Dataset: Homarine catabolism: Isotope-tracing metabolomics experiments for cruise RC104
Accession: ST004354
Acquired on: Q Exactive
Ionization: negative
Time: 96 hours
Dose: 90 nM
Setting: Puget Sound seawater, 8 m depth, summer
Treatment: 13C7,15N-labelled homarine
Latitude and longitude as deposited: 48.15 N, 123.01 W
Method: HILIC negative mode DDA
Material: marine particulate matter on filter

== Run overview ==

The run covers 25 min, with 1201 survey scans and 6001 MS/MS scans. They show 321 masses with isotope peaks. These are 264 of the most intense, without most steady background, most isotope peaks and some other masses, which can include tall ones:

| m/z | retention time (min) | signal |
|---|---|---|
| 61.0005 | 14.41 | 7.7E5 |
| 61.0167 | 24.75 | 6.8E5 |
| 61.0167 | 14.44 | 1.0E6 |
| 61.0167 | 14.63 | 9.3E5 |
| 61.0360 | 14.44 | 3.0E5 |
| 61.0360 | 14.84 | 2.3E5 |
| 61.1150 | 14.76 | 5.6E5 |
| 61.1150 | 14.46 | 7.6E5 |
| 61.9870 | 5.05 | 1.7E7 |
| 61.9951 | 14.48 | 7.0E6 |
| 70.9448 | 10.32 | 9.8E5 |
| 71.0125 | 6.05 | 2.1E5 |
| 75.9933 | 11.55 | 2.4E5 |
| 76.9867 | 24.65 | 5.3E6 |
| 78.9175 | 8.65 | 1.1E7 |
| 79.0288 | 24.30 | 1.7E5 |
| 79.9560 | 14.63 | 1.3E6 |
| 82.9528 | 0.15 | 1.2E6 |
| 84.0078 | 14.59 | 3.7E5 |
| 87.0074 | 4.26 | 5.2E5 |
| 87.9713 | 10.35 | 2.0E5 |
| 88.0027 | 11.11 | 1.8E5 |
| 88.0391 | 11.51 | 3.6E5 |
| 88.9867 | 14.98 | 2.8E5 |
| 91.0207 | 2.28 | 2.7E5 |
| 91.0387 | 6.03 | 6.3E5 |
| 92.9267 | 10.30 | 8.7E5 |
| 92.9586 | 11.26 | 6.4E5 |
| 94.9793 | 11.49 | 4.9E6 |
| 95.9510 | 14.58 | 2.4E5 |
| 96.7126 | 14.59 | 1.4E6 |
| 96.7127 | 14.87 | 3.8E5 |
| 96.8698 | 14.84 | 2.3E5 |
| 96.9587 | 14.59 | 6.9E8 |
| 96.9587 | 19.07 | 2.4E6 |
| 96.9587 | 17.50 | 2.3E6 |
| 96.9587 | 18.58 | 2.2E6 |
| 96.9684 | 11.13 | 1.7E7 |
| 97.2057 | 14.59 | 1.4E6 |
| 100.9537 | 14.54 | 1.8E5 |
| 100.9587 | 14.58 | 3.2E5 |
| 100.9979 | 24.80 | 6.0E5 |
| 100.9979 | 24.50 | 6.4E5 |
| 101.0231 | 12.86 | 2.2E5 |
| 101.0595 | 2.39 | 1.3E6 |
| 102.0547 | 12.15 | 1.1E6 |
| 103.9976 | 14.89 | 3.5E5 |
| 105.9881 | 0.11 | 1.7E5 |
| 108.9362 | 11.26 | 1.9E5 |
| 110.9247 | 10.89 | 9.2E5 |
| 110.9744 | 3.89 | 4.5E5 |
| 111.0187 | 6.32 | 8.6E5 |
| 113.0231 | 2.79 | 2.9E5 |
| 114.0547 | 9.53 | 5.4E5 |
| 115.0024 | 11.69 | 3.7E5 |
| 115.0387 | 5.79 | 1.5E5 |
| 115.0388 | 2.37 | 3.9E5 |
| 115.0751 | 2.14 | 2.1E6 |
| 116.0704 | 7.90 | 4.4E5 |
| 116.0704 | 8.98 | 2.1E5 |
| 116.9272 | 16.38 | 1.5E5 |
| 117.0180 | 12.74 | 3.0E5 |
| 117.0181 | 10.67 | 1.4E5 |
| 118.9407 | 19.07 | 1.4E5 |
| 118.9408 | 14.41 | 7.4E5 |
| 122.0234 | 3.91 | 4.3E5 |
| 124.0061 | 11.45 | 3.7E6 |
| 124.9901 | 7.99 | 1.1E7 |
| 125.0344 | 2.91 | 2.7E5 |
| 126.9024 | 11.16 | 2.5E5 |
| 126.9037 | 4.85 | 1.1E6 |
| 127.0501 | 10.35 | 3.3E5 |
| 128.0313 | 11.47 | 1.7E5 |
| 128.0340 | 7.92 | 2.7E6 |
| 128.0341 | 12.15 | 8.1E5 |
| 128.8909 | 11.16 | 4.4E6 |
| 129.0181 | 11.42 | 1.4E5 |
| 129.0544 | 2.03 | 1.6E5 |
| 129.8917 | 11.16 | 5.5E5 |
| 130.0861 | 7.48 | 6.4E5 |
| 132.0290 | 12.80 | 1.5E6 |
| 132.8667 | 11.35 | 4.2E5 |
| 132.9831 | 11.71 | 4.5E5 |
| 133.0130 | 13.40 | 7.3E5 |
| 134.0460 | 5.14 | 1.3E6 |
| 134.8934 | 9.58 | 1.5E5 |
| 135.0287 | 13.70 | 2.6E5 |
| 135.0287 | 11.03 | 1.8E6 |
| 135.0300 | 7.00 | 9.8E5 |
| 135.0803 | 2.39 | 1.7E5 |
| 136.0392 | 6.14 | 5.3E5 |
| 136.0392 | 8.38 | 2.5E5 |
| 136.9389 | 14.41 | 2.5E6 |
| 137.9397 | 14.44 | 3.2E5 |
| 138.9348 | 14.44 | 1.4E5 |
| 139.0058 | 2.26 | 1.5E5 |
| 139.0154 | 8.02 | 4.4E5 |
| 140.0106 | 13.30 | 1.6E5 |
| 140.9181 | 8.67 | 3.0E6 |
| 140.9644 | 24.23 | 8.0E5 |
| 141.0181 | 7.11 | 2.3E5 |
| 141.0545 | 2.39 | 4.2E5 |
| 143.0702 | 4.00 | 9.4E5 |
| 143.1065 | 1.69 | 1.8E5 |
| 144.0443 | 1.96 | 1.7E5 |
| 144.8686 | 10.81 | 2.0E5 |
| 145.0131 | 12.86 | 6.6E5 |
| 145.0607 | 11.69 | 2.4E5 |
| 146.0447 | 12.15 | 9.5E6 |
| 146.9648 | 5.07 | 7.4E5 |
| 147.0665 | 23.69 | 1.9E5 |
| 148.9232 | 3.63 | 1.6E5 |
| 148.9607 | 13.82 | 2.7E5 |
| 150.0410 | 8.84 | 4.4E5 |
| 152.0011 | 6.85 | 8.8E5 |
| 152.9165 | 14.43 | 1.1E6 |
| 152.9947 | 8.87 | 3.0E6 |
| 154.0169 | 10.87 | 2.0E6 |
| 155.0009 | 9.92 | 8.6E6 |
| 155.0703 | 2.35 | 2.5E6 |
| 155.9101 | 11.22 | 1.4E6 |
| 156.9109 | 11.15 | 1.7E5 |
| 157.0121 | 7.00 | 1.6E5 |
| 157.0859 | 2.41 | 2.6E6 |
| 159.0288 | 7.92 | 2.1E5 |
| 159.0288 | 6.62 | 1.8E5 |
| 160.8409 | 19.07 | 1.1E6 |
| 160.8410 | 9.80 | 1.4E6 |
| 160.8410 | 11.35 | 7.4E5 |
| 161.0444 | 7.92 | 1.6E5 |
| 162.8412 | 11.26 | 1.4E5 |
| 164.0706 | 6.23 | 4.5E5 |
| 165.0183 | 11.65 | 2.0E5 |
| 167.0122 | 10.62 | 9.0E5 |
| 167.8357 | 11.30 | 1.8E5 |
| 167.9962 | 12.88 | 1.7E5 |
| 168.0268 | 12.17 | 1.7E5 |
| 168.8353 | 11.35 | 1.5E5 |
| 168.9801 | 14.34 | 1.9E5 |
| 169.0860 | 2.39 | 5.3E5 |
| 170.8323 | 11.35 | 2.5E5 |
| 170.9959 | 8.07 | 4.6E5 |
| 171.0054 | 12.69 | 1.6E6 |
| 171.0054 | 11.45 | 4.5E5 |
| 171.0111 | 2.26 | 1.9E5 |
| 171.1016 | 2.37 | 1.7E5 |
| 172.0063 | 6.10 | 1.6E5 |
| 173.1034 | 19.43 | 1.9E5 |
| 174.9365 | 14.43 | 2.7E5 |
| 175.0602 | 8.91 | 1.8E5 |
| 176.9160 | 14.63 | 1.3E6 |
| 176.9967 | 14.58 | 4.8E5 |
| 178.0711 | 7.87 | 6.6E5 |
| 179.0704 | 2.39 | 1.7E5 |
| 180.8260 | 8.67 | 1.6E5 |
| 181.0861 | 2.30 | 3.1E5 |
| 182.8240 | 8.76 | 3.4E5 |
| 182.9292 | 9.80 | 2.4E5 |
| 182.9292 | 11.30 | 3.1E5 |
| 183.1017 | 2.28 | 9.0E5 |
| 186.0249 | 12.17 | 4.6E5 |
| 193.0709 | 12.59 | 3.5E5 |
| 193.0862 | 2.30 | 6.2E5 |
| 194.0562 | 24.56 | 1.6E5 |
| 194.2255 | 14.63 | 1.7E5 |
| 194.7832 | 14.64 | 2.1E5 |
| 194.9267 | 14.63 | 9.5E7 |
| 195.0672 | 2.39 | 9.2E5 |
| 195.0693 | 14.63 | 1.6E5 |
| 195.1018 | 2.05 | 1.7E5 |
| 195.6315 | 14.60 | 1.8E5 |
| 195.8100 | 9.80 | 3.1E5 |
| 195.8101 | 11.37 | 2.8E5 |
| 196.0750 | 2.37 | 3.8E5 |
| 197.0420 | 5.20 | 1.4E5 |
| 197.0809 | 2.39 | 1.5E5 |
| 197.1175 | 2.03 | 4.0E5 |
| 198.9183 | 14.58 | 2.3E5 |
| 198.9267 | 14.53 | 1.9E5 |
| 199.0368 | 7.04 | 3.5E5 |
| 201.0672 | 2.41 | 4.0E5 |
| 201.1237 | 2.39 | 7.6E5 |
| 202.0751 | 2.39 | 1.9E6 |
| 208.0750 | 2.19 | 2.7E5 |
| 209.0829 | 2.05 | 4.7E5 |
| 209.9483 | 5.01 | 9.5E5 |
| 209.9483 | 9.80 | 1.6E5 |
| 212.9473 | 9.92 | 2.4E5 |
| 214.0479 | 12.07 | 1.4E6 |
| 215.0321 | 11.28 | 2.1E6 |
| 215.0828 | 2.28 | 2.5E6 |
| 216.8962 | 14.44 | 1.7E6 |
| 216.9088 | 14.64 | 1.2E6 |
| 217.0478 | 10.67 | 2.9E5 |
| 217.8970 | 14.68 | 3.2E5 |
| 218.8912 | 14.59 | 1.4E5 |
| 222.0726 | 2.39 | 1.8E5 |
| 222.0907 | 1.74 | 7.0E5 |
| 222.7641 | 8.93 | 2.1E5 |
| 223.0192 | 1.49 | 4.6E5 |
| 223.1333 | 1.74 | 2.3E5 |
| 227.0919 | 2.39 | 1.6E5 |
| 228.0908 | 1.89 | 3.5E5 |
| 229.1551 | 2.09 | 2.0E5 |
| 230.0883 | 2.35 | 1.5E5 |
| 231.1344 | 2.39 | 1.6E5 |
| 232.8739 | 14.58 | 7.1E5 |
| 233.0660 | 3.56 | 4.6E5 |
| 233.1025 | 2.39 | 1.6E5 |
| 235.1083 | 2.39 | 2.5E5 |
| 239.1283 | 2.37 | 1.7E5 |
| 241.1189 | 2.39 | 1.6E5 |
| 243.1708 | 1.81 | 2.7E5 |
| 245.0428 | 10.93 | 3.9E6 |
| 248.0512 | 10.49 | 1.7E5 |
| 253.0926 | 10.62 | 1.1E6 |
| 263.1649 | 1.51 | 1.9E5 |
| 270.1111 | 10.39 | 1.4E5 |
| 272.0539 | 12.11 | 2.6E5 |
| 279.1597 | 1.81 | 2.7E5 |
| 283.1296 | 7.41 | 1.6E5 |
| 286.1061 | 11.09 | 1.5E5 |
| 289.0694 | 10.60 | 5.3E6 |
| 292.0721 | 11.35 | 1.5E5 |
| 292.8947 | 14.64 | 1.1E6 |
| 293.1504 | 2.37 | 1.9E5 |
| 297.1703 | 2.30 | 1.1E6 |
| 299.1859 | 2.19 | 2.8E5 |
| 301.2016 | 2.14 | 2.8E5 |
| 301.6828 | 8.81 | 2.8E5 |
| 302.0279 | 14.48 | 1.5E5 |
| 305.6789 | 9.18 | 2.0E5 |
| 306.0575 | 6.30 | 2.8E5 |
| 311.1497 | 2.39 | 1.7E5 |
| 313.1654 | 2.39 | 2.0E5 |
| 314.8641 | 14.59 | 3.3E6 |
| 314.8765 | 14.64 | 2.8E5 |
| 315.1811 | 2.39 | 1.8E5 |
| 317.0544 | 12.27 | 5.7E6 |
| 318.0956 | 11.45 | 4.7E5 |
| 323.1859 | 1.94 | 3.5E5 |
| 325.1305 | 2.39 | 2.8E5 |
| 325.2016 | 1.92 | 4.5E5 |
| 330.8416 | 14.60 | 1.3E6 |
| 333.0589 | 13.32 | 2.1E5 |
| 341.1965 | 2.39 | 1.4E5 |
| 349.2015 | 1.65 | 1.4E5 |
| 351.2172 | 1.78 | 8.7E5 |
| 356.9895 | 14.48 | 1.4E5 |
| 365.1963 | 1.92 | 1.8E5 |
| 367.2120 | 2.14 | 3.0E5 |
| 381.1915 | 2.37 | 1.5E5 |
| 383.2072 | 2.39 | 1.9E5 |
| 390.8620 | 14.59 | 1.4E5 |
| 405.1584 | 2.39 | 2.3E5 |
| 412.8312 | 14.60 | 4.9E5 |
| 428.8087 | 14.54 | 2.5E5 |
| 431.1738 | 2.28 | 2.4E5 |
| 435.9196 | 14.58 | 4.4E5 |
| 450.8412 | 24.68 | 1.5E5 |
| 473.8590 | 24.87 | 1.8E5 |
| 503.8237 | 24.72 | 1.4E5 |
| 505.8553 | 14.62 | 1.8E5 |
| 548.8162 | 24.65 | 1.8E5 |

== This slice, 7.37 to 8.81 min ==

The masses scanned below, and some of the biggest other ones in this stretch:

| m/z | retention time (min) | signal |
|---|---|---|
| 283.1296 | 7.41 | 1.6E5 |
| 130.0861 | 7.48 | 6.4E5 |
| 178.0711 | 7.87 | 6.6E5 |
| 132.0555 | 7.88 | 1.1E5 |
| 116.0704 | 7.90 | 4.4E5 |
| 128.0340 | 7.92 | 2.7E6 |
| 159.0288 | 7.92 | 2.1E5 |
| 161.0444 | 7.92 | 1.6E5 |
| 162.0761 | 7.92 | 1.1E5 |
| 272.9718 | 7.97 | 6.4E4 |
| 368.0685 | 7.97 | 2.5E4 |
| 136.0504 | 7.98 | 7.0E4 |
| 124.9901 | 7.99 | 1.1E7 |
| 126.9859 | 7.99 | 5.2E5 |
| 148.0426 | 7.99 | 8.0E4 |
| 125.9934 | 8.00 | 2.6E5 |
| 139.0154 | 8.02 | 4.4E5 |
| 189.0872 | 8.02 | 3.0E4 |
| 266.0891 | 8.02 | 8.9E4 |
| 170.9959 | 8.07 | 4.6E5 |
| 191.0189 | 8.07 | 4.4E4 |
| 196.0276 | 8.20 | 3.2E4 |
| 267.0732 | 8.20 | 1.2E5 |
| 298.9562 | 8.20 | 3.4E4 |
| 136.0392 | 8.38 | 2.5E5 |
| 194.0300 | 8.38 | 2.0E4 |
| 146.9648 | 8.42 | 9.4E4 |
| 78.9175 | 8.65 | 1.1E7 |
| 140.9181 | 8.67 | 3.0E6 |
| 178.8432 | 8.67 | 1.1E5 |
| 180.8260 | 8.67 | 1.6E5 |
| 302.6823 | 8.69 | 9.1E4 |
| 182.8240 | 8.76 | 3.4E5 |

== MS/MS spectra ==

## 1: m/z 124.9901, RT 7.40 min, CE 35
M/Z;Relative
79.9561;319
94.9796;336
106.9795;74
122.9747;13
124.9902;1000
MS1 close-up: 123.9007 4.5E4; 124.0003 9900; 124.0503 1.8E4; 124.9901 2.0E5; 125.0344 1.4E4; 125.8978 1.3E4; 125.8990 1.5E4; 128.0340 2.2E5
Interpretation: Reads as inorganic or metal-containing ion.

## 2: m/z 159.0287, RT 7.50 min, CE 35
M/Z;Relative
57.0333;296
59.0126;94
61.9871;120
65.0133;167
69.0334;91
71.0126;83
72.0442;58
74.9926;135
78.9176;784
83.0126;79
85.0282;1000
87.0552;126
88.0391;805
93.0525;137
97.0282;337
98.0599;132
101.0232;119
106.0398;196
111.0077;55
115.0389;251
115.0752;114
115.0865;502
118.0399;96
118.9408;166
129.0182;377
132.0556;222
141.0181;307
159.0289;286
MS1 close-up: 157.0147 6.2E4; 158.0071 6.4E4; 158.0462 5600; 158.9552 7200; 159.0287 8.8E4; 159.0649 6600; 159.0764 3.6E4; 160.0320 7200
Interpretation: Best ion formula, uncertain: C6H7O5-. This scan alone may not settle the call.

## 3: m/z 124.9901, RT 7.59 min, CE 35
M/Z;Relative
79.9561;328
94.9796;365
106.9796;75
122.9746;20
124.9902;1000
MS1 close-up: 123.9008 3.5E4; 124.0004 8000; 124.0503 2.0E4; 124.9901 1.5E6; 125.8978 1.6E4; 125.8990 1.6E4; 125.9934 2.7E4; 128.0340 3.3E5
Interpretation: Reads as inorganic or metal-containing ion.

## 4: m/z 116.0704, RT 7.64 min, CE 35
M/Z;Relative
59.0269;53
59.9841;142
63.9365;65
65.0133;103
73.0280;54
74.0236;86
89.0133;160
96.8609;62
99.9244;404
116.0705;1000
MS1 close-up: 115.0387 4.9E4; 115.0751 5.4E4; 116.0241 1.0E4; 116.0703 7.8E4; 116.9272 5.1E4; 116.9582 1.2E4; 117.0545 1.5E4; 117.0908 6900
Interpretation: Precursor loses C3H6 to 74.0236. Low-mass fragments fit 74.0236 C2H4NO2-, 73.0280 C3H5O2-. No formula scored well. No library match.

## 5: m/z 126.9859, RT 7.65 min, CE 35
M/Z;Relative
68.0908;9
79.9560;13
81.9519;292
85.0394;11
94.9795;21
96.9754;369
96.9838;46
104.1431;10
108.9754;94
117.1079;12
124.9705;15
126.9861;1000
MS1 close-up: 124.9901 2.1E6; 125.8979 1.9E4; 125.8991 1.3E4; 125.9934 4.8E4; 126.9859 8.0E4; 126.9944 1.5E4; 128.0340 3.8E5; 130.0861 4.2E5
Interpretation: Reads as inorganic or metal-containing ion.

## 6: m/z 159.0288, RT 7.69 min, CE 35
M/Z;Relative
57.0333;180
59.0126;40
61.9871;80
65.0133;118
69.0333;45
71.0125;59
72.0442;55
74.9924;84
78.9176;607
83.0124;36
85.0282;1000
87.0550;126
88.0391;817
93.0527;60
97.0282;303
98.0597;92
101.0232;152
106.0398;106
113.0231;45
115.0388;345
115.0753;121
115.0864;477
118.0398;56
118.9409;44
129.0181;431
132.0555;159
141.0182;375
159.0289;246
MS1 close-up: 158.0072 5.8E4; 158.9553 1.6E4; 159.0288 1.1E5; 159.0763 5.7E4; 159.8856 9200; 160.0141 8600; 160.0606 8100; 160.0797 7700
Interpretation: Best ion formula, uncertain: C6H7O5-. This scan alone may not settle the call.
Assigned peaks: 57.0333: C3H5O- | 59.0126: C2H3O2- | 69.0333: C4H5O- (C2H2O4 lost) | 71.0125: C3H3O2- (C3H4O3 lost) | 85.0282: C4H5O2- (C2H2O3 lost) | 97.0282: C5H5O2- (CH2O3 lost) | 101.0232: C4H5O3- (C2H2O2 lost) | 113.0231: C5H5O3- (CH2O2 lost) | 115.0388: C5H7O3- (CO2 lost) | 129.0181: C5H5O4- (CH2O lost) | 141.0182: C6H5O4- (H2O lost) | 159.0289: precursor

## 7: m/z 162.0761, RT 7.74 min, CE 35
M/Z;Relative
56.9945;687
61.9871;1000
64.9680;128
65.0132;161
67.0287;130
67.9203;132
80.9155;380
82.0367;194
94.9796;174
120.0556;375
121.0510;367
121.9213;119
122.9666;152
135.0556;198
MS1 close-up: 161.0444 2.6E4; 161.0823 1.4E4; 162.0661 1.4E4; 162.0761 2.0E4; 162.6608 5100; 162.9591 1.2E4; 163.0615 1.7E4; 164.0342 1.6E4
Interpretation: Best ion formula, uncertain: C6H12NO4-. Another ion of the same compound would help confirm this.

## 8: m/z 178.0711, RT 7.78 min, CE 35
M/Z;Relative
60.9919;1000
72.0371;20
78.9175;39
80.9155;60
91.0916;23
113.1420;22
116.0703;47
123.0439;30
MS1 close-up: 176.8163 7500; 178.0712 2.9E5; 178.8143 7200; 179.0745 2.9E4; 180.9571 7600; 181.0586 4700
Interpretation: Best ion formula, uncertain: C6H12NO5-.
Assigned peaks: 60.9919: CHO3- | 116.0703: C5H10NO2- (CH2O3 lost)

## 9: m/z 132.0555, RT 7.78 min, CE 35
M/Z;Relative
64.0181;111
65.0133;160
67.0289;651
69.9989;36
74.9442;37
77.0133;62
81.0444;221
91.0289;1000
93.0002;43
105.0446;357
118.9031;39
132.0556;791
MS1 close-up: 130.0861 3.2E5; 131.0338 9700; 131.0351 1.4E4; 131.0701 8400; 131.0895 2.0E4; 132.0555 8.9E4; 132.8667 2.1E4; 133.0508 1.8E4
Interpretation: Best ion formula, uncertain: C7H6N3-. This spectrum alone may not be enough to confirm it.
Assigned peaks: 64.0181: C4H2N- (C3H4N2 lost) | 65.0133: C3HN2- (C4H5N lost) | 67.0289: C3H3N2- (C4H3N lost) | 77.0133: C4HN2- (C3H5N lost) | 91.0289: C5H3N2- (C2H3N lost) | 105.0446: C6H5N2- (HCN lost) | 132.0556: precursor

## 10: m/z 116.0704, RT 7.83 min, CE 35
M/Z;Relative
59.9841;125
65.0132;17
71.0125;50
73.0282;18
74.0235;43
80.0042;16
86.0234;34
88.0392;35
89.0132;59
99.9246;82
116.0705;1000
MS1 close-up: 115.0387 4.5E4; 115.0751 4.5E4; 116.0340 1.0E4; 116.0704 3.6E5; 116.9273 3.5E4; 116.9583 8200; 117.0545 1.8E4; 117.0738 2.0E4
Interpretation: Precursor loses C2H4 to 88.0392, C3H6 to 74.0235, C2H7N to 71.0125. Low-mass fragments fit 88.0392 C3H6NO2-, 86.0234 C3H4NO2-, 74.0235 C2H4NO2-, 73.0282 C3H5O2-, 71.0125 C3H3O2-. No formula scored well. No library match.

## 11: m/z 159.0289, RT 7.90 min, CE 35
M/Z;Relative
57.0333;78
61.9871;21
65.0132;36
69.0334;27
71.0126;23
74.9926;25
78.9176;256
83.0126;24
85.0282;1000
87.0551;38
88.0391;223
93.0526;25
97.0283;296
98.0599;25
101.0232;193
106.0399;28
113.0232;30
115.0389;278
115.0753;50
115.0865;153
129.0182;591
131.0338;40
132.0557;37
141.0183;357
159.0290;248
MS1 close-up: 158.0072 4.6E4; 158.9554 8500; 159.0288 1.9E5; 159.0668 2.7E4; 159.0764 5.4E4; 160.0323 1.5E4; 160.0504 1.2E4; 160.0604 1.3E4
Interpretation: Best ion formula, uncertain: C6H7O5-. This scan alone may not settle the call.
Assigned peaks: 57.0333: C3H5O- | 85.0282: C4H5O2- (C2H2O3 lost) | 97.0283: C5H5O2- (CH2O3 lost) | 101.0232: C4H5O3- (C2H2O2 lost) | 115.0389: C5H7O3- (CO2 lost) | 129.0182: C5H5O4- (CH2O lost) | 131.0338: C5H7O4- (CO lost) | 141.0183: C6H5O4- (H2O lost) | 159.0290: precursor

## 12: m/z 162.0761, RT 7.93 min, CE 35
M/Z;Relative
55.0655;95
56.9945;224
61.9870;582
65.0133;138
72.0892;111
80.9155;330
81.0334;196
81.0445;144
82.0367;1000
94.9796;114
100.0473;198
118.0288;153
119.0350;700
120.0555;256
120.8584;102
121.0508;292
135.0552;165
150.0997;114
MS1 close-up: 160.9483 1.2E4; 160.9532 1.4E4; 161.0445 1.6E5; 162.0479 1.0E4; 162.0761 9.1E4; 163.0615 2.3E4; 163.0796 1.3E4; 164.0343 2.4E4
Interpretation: Best ion formula, uncertain: C6H12NO4-. Another ion of the same compound would help confirm this.

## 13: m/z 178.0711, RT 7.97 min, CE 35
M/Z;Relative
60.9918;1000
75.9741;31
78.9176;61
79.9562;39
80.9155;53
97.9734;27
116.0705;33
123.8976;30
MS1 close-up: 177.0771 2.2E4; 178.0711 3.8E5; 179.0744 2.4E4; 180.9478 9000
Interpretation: Best ion formula, uncertain: C6H12NO5-.
Assigned peaks: 60.9918: CHO3-

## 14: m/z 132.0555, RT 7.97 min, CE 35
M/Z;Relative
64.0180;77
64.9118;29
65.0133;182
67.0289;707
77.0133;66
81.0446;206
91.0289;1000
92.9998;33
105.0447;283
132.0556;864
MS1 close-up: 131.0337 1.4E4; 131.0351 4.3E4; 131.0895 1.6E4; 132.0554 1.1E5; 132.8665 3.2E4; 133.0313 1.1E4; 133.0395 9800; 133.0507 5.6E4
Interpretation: Precursor loses HCN to 105.0447. Low-mass fragments fit 105.0447 C6H5N2-, 91.0289 C5H3N2-, 64.0180 C4H2N-. No formula scored well. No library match.

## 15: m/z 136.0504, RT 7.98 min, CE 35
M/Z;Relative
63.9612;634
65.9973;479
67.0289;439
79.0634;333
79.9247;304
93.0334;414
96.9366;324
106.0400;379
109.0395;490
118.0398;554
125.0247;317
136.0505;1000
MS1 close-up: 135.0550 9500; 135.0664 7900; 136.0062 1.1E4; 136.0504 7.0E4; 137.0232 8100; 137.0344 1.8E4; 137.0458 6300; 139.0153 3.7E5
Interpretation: Best ion formula, uncertain: C6H6N3O-. This scan alone may not settle the call.
Assigned peaks: 65.9973: C3NO- (C3H6N2 lost) | 67.0289: C3H3N2- (C3H3NO lost) | 106.0400: C5H4N3- (CH2O lost) | 109.0395: C5H5N2O- (HCN lost) | 118.0398: C6H4N3- (H2O lost) | 136.0505: precursor

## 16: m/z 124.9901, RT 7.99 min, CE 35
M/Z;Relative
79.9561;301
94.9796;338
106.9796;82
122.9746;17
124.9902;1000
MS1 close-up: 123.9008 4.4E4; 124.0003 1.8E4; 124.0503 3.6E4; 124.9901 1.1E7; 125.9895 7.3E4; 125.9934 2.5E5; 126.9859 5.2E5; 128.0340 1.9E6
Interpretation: Reads as inorganic or metal-containing ion.

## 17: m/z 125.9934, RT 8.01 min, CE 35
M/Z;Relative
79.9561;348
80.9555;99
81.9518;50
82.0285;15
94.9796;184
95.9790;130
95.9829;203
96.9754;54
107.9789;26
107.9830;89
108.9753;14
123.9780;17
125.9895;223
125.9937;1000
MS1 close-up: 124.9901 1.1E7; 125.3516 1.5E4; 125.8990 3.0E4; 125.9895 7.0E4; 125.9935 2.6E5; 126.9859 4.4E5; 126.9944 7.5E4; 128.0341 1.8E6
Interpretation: Reads as inorganic or metal-containing ion.

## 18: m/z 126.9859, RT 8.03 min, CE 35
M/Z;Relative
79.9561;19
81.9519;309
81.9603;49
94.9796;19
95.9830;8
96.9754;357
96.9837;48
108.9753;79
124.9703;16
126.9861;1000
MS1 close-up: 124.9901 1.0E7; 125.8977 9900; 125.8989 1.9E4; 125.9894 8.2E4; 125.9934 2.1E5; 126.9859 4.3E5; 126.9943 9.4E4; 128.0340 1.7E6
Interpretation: Reads as inorganic or metal-containing ion.

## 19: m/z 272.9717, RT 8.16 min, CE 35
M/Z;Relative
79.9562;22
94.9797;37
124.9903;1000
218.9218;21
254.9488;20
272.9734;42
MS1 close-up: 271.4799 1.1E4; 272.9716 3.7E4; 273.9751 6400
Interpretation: Formula candidates: C9H5O8S-, score 0.09. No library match.

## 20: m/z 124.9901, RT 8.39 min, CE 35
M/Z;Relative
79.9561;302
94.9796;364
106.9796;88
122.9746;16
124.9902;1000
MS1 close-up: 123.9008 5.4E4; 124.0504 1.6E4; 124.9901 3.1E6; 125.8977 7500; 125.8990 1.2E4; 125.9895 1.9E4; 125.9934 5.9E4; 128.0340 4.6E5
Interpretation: Reads as inorganic or metal-containing ion.

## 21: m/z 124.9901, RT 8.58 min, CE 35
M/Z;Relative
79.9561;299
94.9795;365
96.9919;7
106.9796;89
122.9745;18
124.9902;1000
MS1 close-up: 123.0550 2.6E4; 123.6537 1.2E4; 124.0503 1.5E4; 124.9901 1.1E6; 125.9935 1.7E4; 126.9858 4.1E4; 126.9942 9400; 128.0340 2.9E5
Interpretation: Reads as inorganic or metal-containing ion.

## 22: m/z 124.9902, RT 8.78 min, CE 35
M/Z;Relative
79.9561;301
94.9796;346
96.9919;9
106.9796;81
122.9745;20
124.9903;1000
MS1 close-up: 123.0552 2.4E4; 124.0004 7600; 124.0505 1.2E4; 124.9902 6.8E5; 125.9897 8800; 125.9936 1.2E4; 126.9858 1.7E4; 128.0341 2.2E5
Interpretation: Reads as inorganic or metal-containing ion.

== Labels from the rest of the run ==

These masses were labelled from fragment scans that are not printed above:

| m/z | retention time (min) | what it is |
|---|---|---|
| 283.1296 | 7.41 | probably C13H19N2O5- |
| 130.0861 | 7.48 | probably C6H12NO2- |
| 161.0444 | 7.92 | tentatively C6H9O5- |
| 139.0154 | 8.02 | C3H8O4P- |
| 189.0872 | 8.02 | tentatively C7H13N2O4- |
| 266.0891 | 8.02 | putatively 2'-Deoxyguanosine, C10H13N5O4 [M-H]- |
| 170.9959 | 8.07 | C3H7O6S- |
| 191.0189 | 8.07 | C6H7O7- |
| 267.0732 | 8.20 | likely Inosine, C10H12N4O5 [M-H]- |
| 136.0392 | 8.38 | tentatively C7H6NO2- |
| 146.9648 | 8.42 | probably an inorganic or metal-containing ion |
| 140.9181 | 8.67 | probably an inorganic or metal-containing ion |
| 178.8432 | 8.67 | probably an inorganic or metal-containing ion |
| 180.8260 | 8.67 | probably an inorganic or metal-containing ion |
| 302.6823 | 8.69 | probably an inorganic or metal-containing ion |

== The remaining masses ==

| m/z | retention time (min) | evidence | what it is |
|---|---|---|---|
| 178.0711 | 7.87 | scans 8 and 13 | tentatively C6H12NO5- |
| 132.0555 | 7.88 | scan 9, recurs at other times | tentatively C7H6N3- (perhaps background, or a peak's tail) |
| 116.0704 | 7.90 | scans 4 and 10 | unknown |
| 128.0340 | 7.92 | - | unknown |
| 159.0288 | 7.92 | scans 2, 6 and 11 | tentatively C6H7O5- |
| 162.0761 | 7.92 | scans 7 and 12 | tentatively C6H12NO4- |
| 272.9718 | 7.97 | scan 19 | unknown |
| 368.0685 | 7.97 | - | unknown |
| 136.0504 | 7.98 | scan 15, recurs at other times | tentatively C6H6N3O- (perhaps background, or a peak's tail) |
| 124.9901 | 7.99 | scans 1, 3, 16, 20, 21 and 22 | probably an inorganic or metal-containing ion |
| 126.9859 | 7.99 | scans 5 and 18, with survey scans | probably an isotope peak of 124.9901 |
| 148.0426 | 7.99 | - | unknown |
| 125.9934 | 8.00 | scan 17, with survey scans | probably an isotope peak of 124.9901 |
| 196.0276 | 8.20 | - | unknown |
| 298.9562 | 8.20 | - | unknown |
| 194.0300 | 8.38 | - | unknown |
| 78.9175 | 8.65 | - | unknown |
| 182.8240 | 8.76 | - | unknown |